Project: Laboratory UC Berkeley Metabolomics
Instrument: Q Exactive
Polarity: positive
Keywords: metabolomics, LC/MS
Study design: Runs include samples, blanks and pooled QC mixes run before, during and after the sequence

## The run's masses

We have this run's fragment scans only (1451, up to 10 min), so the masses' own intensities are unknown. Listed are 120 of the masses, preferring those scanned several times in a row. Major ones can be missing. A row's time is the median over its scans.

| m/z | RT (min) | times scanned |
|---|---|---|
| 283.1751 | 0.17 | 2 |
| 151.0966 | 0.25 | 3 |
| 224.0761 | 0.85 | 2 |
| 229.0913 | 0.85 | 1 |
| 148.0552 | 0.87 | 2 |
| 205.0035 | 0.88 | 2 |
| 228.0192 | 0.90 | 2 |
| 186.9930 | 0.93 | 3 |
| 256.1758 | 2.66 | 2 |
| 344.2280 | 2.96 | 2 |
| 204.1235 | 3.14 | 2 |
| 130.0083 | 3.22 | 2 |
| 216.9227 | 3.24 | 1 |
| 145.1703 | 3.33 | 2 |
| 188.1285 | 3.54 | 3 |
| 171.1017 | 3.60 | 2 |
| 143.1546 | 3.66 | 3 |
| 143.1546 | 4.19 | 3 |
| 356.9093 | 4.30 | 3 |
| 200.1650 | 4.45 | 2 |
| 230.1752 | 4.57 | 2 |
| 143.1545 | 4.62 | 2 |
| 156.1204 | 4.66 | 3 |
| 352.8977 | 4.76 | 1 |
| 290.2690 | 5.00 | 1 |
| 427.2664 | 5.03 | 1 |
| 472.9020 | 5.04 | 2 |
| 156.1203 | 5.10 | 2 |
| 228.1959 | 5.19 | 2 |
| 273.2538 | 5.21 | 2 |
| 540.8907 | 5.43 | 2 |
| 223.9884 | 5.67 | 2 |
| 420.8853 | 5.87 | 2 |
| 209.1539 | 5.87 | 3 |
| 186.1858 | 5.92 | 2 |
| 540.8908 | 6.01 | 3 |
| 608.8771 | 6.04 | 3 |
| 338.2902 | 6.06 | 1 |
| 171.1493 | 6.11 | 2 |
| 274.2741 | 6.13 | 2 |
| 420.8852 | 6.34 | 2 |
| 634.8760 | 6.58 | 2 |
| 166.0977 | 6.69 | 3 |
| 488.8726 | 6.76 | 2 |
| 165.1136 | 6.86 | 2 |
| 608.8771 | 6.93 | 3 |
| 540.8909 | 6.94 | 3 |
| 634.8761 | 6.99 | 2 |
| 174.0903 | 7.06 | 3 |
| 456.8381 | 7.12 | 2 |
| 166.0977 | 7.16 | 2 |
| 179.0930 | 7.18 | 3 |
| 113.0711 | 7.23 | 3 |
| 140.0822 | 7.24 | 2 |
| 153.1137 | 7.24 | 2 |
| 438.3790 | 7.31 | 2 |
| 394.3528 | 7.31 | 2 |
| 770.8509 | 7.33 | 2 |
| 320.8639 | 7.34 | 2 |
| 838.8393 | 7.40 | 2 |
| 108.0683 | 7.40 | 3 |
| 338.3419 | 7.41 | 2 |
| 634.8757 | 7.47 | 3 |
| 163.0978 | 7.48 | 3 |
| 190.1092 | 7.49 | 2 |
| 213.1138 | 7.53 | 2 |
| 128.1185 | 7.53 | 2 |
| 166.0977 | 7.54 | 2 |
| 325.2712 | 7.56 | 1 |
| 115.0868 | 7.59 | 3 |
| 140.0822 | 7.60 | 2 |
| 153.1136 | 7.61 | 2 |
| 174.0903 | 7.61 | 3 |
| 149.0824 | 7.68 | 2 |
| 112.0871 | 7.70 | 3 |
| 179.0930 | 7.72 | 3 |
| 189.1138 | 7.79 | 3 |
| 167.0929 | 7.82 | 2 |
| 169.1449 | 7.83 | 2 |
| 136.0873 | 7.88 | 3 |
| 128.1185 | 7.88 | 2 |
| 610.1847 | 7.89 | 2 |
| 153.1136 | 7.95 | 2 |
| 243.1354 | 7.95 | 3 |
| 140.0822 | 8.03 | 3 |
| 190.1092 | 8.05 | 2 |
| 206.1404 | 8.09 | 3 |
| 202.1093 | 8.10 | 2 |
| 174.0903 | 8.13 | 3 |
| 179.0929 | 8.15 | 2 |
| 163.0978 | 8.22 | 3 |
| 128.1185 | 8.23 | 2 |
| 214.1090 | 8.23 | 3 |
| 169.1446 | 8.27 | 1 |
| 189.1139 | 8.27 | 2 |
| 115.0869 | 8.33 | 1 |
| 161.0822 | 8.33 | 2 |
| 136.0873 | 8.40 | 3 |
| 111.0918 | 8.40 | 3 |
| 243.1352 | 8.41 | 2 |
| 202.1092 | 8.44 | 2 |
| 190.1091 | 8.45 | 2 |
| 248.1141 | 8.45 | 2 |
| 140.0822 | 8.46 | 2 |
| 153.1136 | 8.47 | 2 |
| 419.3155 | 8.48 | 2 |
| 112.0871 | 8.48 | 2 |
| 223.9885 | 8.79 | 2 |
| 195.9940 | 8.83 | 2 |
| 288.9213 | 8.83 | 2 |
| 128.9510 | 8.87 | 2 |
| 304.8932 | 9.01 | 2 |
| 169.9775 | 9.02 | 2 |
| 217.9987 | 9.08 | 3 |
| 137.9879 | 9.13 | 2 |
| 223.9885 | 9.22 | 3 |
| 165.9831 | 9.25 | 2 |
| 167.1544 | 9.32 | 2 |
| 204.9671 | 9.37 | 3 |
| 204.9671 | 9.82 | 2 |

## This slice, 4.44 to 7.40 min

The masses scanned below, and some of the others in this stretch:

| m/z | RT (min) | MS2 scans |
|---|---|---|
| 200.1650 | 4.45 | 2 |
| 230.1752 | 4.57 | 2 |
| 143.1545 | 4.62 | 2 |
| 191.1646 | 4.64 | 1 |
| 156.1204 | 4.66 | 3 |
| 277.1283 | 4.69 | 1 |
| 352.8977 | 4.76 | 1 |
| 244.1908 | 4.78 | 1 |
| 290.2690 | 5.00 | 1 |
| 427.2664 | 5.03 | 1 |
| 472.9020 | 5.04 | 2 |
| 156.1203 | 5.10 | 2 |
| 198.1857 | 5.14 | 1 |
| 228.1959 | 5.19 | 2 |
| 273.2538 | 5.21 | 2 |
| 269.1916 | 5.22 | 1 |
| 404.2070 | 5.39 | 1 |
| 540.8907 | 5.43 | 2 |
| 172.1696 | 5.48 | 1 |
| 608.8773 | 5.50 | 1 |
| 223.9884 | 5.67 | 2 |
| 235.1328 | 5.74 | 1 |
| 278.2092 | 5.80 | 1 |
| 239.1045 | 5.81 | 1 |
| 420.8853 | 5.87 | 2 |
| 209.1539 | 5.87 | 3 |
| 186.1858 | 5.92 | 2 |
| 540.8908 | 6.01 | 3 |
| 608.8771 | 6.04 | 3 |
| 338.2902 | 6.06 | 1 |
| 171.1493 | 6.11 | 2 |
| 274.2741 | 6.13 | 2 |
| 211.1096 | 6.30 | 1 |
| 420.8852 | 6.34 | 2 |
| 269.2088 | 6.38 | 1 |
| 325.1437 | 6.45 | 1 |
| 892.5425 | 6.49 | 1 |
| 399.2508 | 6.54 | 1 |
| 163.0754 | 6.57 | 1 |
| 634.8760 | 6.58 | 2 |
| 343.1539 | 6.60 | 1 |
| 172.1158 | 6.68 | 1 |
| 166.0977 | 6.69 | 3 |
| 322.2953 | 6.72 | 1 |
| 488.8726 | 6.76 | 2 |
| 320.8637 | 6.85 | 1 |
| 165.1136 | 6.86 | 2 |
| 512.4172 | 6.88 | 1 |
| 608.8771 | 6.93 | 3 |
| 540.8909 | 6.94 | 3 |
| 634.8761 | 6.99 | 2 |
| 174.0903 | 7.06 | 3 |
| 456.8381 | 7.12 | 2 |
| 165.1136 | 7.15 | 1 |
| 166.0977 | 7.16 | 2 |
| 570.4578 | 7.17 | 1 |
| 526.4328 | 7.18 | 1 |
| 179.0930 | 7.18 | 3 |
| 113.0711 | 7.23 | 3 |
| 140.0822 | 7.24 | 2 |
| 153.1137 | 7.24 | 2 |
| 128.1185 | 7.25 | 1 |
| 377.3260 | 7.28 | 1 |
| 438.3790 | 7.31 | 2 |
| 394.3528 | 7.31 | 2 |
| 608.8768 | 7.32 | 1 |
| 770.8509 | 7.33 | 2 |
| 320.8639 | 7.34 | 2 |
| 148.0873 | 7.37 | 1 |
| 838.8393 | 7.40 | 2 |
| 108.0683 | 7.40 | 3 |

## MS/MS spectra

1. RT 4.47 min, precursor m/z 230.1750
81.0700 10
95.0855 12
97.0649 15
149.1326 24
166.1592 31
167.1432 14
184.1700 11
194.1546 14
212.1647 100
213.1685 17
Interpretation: C12H24NO3+; most likely C12H23NO3 as [M+H]+. No structure assigned. (p = 0.95). Class: Fatty Acyls.
Ranked candidates for C12H23NO3 [M+H]+:
- 12-amino-12-oxododecanoic acid, NC(=O)CCCCCCCCCCC(=O)O (in silico): 21%
- none of these: 79%
Fragment ions:
- 81.0700 C6H9+ (C6H15NO3 lost)
- 95.0855 C7H11+ (C5H13NO3 lost)
- 97.0649 C6H9O+ (C6H15NO2 lost)
- 149.1326 C11H17+
- 166.1592 C11H20N+ (CH2O2 + H2O lost)
- 167.1432 C11H19O+ (CH5NO2 lost)
- 184.1700 C11H22NO+ (CH2O2 lost)
- 194.1546 C12H20NO+ (2 H2O lost)
- 212.1647 C12H22NO2+ (H2O lost)

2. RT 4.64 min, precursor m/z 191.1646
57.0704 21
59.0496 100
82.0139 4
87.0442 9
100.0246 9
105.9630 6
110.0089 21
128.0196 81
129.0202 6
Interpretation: C10H23O3+; most likely C10H22O3 as [M+H]+. No structure assigned. (p = 0.91). Class: Organooxygen compounds.
Ranked candidates for C10H22O3 [M+H]+:
- 1-(1-butoxypropan-2-yloxy)propan-2-ol, CCCCOCC(C)OCC(C)O: 27%
- 2-(2-butoxypropoxy)propan-1-ol, CCCCOC(C)COC(C)CO: 5%
- 3-(3-butoxypropoxy)propan-1-ol, CCCCOCCCOCCCO (in silico): 3%
- 1-(2-butoxypropoxy)propan-2-ol, CCCCOC(C)COCC(C)O: 3%
- none of these: 62%
Fragment ions:
- 57.0704 C4H9+ (C6H14O3 lost)
- 59.0496 C3H7O+ (C7H16O2 lost)
- 87.0442 C4H7O2+

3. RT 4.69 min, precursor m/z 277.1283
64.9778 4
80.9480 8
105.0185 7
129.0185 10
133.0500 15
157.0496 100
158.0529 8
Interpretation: Triethyl citrate, CCOC(=O)CC(O)(CC(=O)OCC)C(=O)OCC; C12H20O7, [M+H]+. No standard was run. (p = 0.92). Class: Carboxylic acids and derivatives.
Ranked candidates for C12H20O7 [M+H]+:
- Triethyl citrate, CCOC(=O)CC(O)(CC(=O)OCC)C(=O)OCC: 92%
- none of these: 8%
Fragment ions:
- 105.0185 C3H5O4+ (C9H16O3 lost)
- 129.0185 C5H5O4+ (C7H16O3 lost)
- 133.0500 C5H9O4+ (C7H12O3 lost)
- 157.0496 C7H9O4+ (C5H12O3 lost)

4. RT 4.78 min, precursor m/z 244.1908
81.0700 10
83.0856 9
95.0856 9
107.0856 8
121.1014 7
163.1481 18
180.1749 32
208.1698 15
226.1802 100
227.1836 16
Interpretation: C13H26NO3+; most likely C13H25NO3 as [M+H]+. No structure assigned. (p = 0.98). Class: Fatty Acyls.
Ranked candidates for C13H25NO3 [M+H]+:
- 13-amino-13-oxotridecanoic acid, NC(=O)CCCCCCCCCCCC(=O)O (in silico): 21%
- none of these: 79%
Fragment ions:
- 81.0700 C6H9+ (C7H17NO3 lost)
- 83.0856 C6H11+ (C7H15NO3 lost)
- 95.0856 C7H11+ (C6H15NO3 lost)
- 107.0856 C8H11+
- 121.1014 C9H13+
- 163.1481 C12H19+
- 180.1749 C12H22N+ (CH2O2 + H2O lost)
- 208.1698 C13H22NO+ (2 H2O lost)
- 226.1802 C13H24NO2+ (H2O lost)

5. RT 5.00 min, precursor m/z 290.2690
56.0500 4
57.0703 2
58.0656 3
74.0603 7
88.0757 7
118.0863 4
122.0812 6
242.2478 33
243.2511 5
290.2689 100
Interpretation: Ion formula C16H36NO3+; adduct and structure open. (p = 0.99). Class: Organonitrogen compounds.
Fragment ions:
- 56.0500 C3H6N+
- 57.0703 C4H9+
- 58.0656 C3H8N+
- 74.0603 C3H8NO+
- 88.0757 C4H10NO+
- 118.0863 C5H12NO2+ (C11H24O lost)
- 122.0812 C4H12NO3+ (C12H24 lost)
- 242.2478 C15H32NO+ (CH4O2 lost)
- 290.2689 precursor

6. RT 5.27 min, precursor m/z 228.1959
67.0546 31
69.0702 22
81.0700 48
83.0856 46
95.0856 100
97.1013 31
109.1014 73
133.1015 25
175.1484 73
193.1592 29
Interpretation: Ion formula C13H26NO2+; adduct and structure open. (p = 1.00). Class: Fatty Acyls.
Fragment ions:
- 67.0546 C5H7+ (C8H19NO2 lost)
- 69.0702 C5H9+ (C8H17NO2 lost)
- 81.0700 C6H9+ (C7H17NO2 lost)
- 83.0856 C6H11+ (C7H15NO2 lost)
- 95.0856 C7H11+ (C6H15NO2 lost)
- 97.1013 C7H13+ (C6H13NO2 lost)
- 109.1014 C8H13+ (C5H13NO2 lost)
- 133.1015 C10H13+
- 175.1484 C13H19+ (2 H2O + NH3 lost)
- 193.1592 C13H21O+ (H2O + NH3 lost)

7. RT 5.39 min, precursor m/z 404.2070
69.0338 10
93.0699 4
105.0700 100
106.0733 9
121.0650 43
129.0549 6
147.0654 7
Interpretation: C22H30NO6+; most likely C22H26O6 as [M+NH4]+. No structure assigned. (p = 0.98).
Ranked candidates for C22H26O6 [M+NH4]+:
- Cc1ccc(C2OC3COC(c4ccc(C)cc4)OC3C(C(O)CO)O2)cc1: 47%
- Cc1ccc(C2OCC(C(O)C(O)C3COC(c4ccc(C)cc4)O3)O2)cc1: 9%
- Cc1ccccc1C1OC2COC(c3ccccc3C)OC2C(C(O)CO)O1: 4%
- Cc1ccc(C2OCC(C3OC(c4ccc(C)cc4)OC3C(O)CO)O2)cc1: 3%
- none of these: 37%
Fragment ions:
- 69.0338 C4H5O+
- 93.0699 C7H9+
- 105.0700 C8H9+
- 121.0650 C8H9O+
- 129.0549 C6H9O3+
- 147.0654 C6H11O4+

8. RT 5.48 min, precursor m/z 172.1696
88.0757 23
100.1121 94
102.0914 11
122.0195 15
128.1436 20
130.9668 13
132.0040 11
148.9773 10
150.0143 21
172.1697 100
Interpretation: C10H22NO+; most likely C10H21NO as [M+H]+. No structure assigned. (p = 0.95).
Ranked candidates for C10H21NO [M+H]+:
- N,N-Dimethyloctanamide, CCCCCCCC(=O)N(C)C: 8%
- N-pentylpentanamide, CCCCCNC(=O)CCCC: 5%
- Decanamide, CCCCCCCCCC(N)=O: 5%
- none of these: 82%
Fragment ions:
- 88.0757 C4H10NO+ (C6H12 lost)
- 100.1121 C6H14N+ (C4H8O lost)
- 102.0914 C5H12NO+ (C5H10 lost)
- 128.1436 C8H18N+ (C2H4O lost)
- 172.1697 precursor

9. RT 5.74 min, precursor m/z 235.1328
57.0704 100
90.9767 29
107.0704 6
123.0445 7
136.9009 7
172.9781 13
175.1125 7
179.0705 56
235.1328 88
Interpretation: C14H19O3+; most likely C14H18O3 as [M+H]+. No structure assigned. (p = 0.93).
Ranked candidates for C14H18O3 [M+H]+:
- 7-tert-butyl-5,8-dihydroxy-3,4-dihydro-2H-naphthalen-1-one, CC(C)(C)c1cc(O)c2c(c1O)C(=O)CCC2: 9%
- 1-(3-acetyl-5-tert-butyl-2-hydroxyphenyl)ethanone, CC(=O)c1cc(C(C)(C)C)cc(C(C)=O)c1O: 4%
- CC(C)(C)c1cc(C(=O)O)c(O)c2c1CCC2: 4%
- none of these: 83%
Fragment ions:
- 57.0704 C4H9+ (C10H10O3 lost)
- 107.0704 C4H11O3+ (C10H8 lost)
- 123.0445 C7H7O2+ (C7H12O lost)
- 175.1125 C12H15O+ (C2H4O2 lost)
- 179.0705 C10H11O3+ (C4H8 lost)
- 235.1328 precursor

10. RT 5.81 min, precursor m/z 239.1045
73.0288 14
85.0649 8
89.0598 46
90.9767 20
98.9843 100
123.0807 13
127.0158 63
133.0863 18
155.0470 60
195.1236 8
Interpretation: C9H20O5P+; most likely C9H19O5P as [M+H]+. No structure assigned. (p = 0.95). Class: Organic phosphoric acids and derivatives.
Ranked candidates for C9H19O5P [M+H]+:
- CCOP(=O)(OCC)OCC=C(C)CO (in silico): 13%
- none of these: 87%
Fragment ions:
- 73.0288 C3H5O2+ (C6H15O3P lost)
- 85.0649 C5H9O+ (C4H11O4P lost)
- 89.0598 C4H9O2+ (C5H11O3P lost)
- 98.9843 H4O4P+ (C9H16O lost)
- 123.0807 C8H11O+
- 127.0158 C2H8O4P+ (C7H12O lost)
- 155.0470 C4H12O4P+ (C5H8O lost)

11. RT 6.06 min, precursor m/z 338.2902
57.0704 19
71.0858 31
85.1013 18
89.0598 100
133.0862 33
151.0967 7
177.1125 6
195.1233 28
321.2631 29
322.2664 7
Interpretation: C17H40NO5+; most likely C17H36O5 as [M+NH4]+. No structure assigned. (p = 0.98). Class: Organooxygen compounds.
Ranked candidates for C17H36O5 [M+NH4]+:
- 2-[2-[2-(2-nonoxyethoxy)ethoxy]ethoxy]ethanol, CCCCCCCCCOCCOCCOCCOCCO: 29%
- 2-[2-[2-[2-(7-methyloctoxy)ethoxy]ethoxy]ethoxy]ethanol, CC(C)CCCCCCOCCOCCOCCOCCO: 18%
- 2-[2-[2-[2-(6-methyloctoxy)ethoxy]ethoxy]ethoxy]ethanol, CCC(C)CCCCCOCCOCCOCCOCCO: 9%
- none of these: 44%
Fragment ions:
- 57.0704 C4H9+
- 71.0858 C5H11+
- 85.1013 C6H13+
- 151.0967 C6H15O4+ (C11H25NO lost)
- 195.1233 C8H19O5+ (C9H21N lost)
- 321.2631 C17H37O5+ (NH3 lost)

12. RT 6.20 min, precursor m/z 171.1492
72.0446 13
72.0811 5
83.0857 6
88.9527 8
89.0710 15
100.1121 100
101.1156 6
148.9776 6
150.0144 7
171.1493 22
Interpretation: C9H19N2O+; most likely C9H18N2O as [M+H]+. No structure assigned. (p = 0.91).
Ranked candidates for C9H18N2O [M+H]+:
- 3-amino-N-cyclohexylpropanamide, NCCC(=O)NC1CCCCC1: 4%
- 1-Cyclohexyl-3-ethylurea, CCNC(=O)NC1CCCCC1: 4%
- 2-amino-N-cyclohexylpropanamide, CC(N)C(=O)NC1CCCCC1: 3%
- none of these: 89%
Fragment ions:
- 72.0446 C3H6NO+ (C6H13N lost)
- 72.0811 C4H10N+ (C5H9NO lost)
- 83.0857 C6H11+ (C3H8N2O lost)
- 89.0710 C3H9N2O+ (C6H10 lost)
- 100.1121 C6H14N+ (C3H5NO lost)
- 171.1493 precursor

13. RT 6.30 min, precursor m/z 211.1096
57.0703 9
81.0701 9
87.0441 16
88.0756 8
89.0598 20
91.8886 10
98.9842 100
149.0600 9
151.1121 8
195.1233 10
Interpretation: C8H20O4P+; most likely C8H19O4P as [M+H]+. No structure assigned. (p = 0.93). Class: Organic phosphoric acids and derivatives.
Ranked candidates for C8H19O4P [M+H]+:
- Di-n-butyl phosphate, CCCCOP(=O)(O)OCCCC: 29%
- 2-Ethylhexyl dihydrogen phosphate, CCCCC(CC)COP(=O)(O)O: 4%
- Octyl dihydrogen phosphate, CCCCCCCCOP(=O)(O)O: 3%
- none of these: 64%
Fragment ions:
- 57.0703 C4H9+ (C4H11O4P lost)
- 81.0701 C6H9+
- 98.9842 H4O4P+ (C8H16 lost)

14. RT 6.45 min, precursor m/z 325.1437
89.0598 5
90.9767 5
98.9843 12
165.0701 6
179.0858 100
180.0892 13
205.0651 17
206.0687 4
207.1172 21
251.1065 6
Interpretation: Ion formula C20H21O4+; adduct and structure open. (p = 1.00).
Fragment ions:
- 165.0701 C13H9+ (C7H12O4 lost)
- 179.0858 C14H11+ (C6H10O4 lost)
- 205.0651 C15H9O+ (C5H12O3 lost)
- 207.1172 C16H15+ (C4H6O4 lost)
- 251.1065 C17H15O2+ (C3H6O2 lost)

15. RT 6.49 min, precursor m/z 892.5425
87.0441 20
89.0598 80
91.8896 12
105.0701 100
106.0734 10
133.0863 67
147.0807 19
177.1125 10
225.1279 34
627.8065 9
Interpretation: C48H78NO14+; most likely C48H74O14 as [M+NH4]+. No structure assigned. (p = 0.91). Class: Benzene and substituted derivatives.
Fragment ions:
- 87.0441 C4H7O2+
- 105.0701 C8H9+
- 147.0807 C10H11O+
- 225.1279 C16H17O+

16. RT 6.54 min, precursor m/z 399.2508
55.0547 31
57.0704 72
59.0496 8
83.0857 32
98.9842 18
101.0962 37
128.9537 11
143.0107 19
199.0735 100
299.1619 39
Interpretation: Tri(butoxyethyl)phosphate, CCCCOCCOP(=O)(OCCOCCCC)OCCOCCCC; C18H39O7P, [M+H]+. No standard was run. (p = 0.96). Class: Organic phosphoric acids and derivatives.
Ranked candidates for C18H39O7P [M+H]+:
- Tri(butoxyethyl)phosphate, CCCCOCCOP(=O)(OCCOCCCC)OCCOCCCC: 96%
- none of these: 4%
Fragment ions:
- 55.0547 C4H7+
- 57.0704 C4H9+ (*CCCC)
- 59.0496 C3H7O+
- 83.0857 C6H11+
- 98.9842 H4O4P+
- 101.0962 C6H13O+ (*CCOCCCC)
- 143.0107 C2H8O5P+
- 199.0735 C6H16O5P+
- 299.1619 C12H28O6P+ (*OP(=O)(OCCOCCCC)OCCOCCCC)

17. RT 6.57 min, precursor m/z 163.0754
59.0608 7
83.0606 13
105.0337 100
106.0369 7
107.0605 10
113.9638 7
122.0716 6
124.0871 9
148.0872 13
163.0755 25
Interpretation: Ion formula C10H11O2+; adduct and structure open. Possibly formed in the source. (p = 0.99).
Fragment ions:
- 105.0337 C7H5O+ (C3H6O lost)
- 163.0755 precursor

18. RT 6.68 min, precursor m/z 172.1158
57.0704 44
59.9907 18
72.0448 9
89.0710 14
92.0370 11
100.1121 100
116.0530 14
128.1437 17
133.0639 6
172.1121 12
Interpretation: C9H18NS+; most likely C9H17NS as [M+H]+. No structure assigned. (p = 0.97). Class: Isothiocyanates.
Ranked candidates for C9H17NS [M+H]+:
- CC(C)CCCCCN=C=S (in silico): 9%
- 1-isothiocyanatooctane, CCCCCCCCN=C=S: 5%
- none of these: 86%
Fragment ions:
- 57.0704 C4H9+ (C5H9NS lost)
- 59.9907 CH2NS+ (C8H16 lost)
- 100.1121 C6H14N+ (C3H4S lost)
- 116.0530 C5H10NS+ (C4H8 lost)
- 128.1437 C8H18N+ (CS lost)

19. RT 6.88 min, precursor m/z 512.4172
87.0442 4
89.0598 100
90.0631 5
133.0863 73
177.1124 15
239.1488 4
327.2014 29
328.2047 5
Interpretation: C26H58NO8+; most likely C26H54O8 as [M+NH4]+. No structure assigned. (p = 0.96). Class: Organooxygen compounds.
Fragment ions:
- 87.0442 C4H7O2+
- 89.0598 C4H9O2+
- 133.0863 C6H13O3+
- 177.1124 C8H17O4+
- 239.1488 C10H23O6+
- 327.2014 C14H31O8+ (C12H27N lost)

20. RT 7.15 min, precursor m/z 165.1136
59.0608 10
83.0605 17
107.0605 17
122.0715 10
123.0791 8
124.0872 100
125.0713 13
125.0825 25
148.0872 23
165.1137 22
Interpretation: Ion formula C8H13N4+; adduct and structure open. (p = 1.00).
Fragment ions:
- 59.0608 C2H7N2+ (C6H6N2 lost)
- 83.0605 C4H7N2+ (C4H6N2 lost)
- 107.0605 C6H7N2+ (C2H6N2 lost)
- 122.0715 C6H8N3+ (C2H5N lost)
- 124.0872 C6H10N3+ (C2H3N lost)
- 125.0825 C5H9N4+ (C3H4 lost)
- 148.0872 C8H10N3+ (NH3 lost)
- 165.1137 precursor

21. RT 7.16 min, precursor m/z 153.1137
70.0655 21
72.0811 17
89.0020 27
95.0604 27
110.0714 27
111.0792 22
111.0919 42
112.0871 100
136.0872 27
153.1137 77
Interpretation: Ion formula C7H13N4+; adduct and structure open. (p = 1.00).
Fragment ions:
- 70.0655 C4H8N+ (C3H5N3 lost)
- 72.0811 C4H10N+ (C3H3N3 lost)
- 95.0604 C5H7N2+ (C2H6N2 lost)
- 110.0714 C5H8N3+ (C2H5N lost)
- 111.0919 C6H11N2+ (CH2N2 lost)
- 112.0871 C5H10N3+ (C2H3N lost)
- 136.0872 C7H10N3+ (NH3 lost)
- 153.1137 precursor

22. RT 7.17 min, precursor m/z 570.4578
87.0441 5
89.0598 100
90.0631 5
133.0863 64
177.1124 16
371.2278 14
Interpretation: C29H64NO9+; most likely C29H60O9 as [M+NH4]+. No structure assigned. (p = 0.96).
Ranked candidates for C29H60O9 [M+NH4]+:
- CCCCCCCCCCCC(C)OCCOCCOCCOCCOCCOCCOCCOCCO: 26%
- CCCCCCCCCCCCCOCCOCCOCCOCCOCCOCCOCCOCCO: 14%
- CCCCCCCCCCC(CC)OCCOCCOCCOCCOCCOCCOCCOCCO (in silico): 4%
- CCCCCCC(CCCCCC)OCCOCCOCCOCCOCCOCCOCCOCCO (in silico): 3%
- none of these: 53%
Fragment ions:
- 87.0441 C4H7O2+
- 89.0598 C4H9O2+
- 133.0863 C6H13O3+
- 177.1124 C8H17O4+
- 371.2278 C16H35O9+ (C13H29N lost)

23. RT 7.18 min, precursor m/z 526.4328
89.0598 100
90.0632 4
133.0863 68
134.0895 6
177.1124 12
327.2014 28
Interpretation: C27H60NO8+; most likely C27H56O8 as [M+NH4]+. No structure assigned. (p = 0.99). Class: Organooxygen compounds.
Ranked candidates for C27H56O8 [M+NH4]+:
- CCCCCCCCCCCCCOCCOCCOCCOCCOCCOCCOCCO: 19%
- CCCCCCCCCCCC(C)OCCOCCOCCOCCOCCOCCOCCO (in silico): 10%
- none of these: 71%
Fragment ions:
- 327.2014 C14H31O8+ (C13H29N lost)

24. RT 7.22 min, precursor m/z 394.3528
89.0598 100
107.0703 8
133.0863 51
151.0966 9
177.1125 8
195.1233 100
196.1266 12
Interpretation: C21H48NO5+; most likely C21H44O5 as [M+NH4]+. No structure assigned. (p = 0.98). Class: Organooxygen compounds.
Ranked candidates for C21H44O5 [M+NH4]+:
- 2-[2-[2-(2-tridecoxyethoxy)ethoxy]ethoxy]ethanol, CCCCCCCCCCCCCOCCOCCOCCOCCO: 13%
- 2-[2-[2-(2-tridecan-7-yloxyethoxy)ethoxy]ethoxy]ethanol, CCCCCCC(CCCCCC)OCCOCCOCCOCCO: 6%
- CCCCCCCCCCCC(C)OCCOCCOCCOCCO (in silico): 4%
- none of these: 77%
Fragment ions:
- 107.0703 C4H11O3+
- 151.0966 C6H15O4+
- 195.1233 C8H19O5+ (C13H29N lost)

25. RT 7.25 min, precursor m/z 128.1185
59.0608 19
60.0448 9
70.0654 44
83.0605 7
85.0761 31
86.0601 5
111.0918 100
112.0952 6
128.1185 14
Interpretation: Ion formula C6H14N3+; adduct and structure open. (p = 1.00).
Ranked candidates for C6H13N3 [M+H]+:
- 2-(2-methyl-4,5-dihydroimidazol-1-yl)ethanamine, CC1=NCCN1CCN: 10%
- none of these: 90%
Fragment ions:
- 59.0608 C2H7N2+ (C4H7N lost)
- 70.0654 C4H8N+ (C2H6N2 lost)
- 83.0605 C4H7N2+ (C2H7N lost)
- 85.0761 C4H9N2+ (C2H5N lost)
- 111.0918 C6H11N2+ (NH3 lost)
- 128.1185 precursor

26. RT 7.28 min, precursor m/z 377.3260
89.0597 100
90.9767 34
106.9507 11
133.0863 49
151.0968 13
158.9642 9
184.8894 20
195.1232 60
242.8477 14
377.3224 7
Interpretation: Appears at about the same time as scan 24, and together they fit one molecule, C21H44O5, as [M+NH4]+ there and [M+H]+ here. The ion is then C21H45O5+.
Ranked candidates for C21H44O5 [M+H]+:
- 2-[2-[2-(2-tridecoxyethoxy)ethoxy]ethoxy]ethanol, CCCCCCCCCCCCCOCCOCCOCCOCCO: 46%
- 2-[2-[2-[2-(11-methyldodecoxy)ethoxy]ethoxy]ethoxy]ethanol, CC(C)CCCCCCCCCCOCCOCCOCCOCCO: 3%
- none of these: 51%
Fragment ions:
- 151.0968 C6H15O4+
- 195.1232 C8H19O5+ (C13H26 lost)
- 377.3224 precursor

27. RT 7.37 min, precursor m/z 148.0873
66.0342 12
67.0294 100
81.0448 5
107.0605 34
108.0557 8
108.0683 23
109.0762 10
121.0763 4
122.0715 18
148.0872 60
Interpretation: Ion formula C8H10N3+; adduct and structure open. (p = 1.00).
Fragment ions:
- 66.0342 C4H4N+ (C4H6N2 lost)
- 67.0294 C3H3N2+ (C5H7N lost)
- 81.0448 C4H5N2+ (C4H5N lost)
- 107.0605 C6H7N2+ (C2H3N lost)
- 108.0557 C5H6N3+ (C3H4 lost)
- 108.0683 C6H8N2+•
- 109.0762 C6H9N2+ (C2HN lost)
- 121.0763 C7H9N2+ (HCN lost)
- 122.0715 C6H8N3+ (C2H2 lost)
- 148.0872 precursor

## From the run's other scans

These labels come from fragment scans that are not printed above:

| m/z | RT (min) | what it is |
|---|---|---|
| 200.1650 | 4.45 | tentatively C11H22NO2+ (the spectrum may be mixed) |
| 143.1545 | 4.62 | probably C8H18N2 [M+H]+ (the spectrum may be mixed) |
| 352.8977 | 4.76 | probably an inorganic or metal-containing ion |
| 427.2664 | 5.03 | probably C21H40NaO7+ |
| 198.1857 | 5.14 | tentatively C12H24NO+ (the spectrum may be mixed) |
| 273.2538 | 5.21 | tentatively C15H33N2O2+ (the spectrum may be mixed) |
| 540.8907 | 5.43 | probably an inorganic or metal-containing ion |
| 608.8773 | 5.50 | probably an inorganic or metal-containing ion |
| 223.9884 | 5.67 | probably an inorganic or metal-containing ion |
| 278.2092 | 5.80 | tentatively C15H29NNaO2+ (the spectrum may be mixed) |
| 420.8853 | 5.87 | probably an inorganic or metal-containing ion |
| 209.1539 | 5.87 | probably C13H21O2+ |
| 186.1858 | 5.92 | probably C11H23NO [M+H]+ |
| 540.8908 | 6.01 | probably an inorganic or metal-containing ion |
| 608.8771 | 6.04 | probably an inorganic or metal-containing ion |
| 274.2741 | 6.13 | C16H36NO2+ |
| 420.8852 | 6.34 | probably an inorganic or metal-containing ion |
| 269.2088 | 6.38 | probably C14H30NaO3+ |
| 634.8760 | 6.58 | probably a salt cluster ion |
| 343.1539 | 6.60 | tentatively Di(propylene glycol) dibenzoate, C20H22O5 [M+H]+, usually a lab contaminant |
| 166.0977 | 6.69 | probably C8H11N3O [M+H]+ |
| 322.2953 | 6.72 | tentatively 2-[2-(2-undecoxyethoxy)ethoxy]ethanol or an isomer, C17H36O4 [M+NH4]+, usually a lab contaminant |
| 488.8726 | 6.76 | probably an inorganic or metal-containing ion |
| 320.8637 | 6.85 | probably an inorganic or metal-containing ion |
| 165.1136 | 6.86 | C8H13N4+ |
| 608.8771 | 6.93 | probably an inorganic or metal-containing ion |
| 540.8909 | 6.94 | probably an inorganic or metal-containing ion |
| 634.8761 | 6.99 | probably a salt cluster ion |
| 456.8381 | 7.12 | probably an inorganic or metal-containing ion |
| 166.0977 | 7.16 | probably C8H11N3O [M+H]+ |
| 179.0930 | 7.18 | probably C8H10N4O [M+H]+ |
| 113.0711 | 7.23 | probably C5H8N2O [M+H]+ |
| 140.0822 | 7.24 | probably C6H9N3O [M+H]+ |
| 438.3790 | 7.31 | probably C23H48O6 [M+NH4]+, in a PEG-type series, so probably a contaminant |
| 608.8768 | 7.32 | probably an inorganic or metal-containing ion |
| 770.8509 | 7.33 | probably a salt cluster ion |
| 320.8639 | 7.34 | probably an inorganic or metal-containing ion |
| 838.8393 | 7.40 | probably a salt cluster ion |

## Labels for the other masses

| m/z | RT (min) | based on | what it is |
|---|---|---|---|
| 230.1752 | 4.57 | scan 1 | probably C12H23NO3 [M+H]+ |
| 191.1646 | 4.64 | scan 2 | probably C10H22O3 [M+H]+ |
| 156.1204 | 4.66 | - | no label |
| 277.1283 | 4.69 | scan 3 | Triethyl citrate, C12H20O7 [M+H]+, usually a lab contaminant |
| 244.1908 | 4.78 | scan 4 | probably C13H25NO3 [M+H]+ |
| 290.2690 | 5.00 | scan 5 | C16H36NO3+ |
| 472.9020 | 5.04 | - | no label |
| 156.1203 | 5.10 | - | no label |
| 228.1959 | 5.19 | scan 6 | C13H26NO2+ |
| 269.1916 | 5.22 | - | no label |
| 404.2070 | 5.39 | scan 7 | probably C22H26O6 [M+NH4]+ |
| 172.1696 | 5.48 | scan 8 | probably C10H21NO [M+H]+ |
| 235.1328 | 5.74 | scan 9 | probably C14H18O3 [M+H]+ |
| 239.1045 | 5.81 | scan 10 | probably C9H19O5P [M+H]+ |
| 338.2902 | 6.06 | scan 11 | probably C17H36O5 [M+NH4]+ |
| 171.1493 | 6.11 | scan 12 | probably C9H18N2O [M+H]+ |
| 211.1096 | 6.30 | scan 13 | probably C8H19O4P [M+H]+ |
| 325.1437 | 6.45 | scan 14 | C20H21O4+ |
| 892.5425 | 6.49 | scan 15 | probably C48H74O14 [M+NH4]+, in a PEG-type series, so probably a contaminant |
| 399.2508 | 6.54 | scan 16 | Tri(butoxyethyl)phosphate, C18H39O7P [M+H]+, usually a lab contaminant |
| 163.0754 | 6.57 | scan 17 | C10H11O2+ |
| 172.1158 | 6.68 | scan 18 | probably C9H17NS [M+H]+ |
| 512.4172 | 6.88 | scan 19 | probably C26H54O8 [M+NH4]+, in a PEG-type series, so probably a contaminant |
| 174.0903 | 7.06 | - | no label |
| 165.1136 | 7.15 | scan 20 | C8H13N4+ |
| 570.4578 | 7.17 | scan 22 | probably C29H60O9 [M+NH4]+, in a PEG-type series, so probably a contaminant |
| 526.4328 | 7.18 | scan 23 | probably C27H56O8 [M+NH4]+, in a PEG-type series, so probably a contaminant |
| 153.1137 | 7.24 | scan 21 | C7H13N4+ |
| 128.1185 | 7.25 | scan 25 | C6H14N3+ |
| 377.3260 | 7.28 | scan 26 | probably C21H44O5 [M+H]+ |
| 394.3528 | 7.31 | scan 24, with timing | probably [M+NH4]+ of the molecule that gives 377.3260 (C21H44O5) |
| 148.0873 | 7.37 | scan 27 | C8H10N3+ |
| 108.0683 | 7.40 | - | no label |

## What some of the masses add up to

- At 7.28 min, 2 masses probably come from one molecule, C21H44O5: 377.3260 [M+H]+ and 394.3528 [M+NH4]+.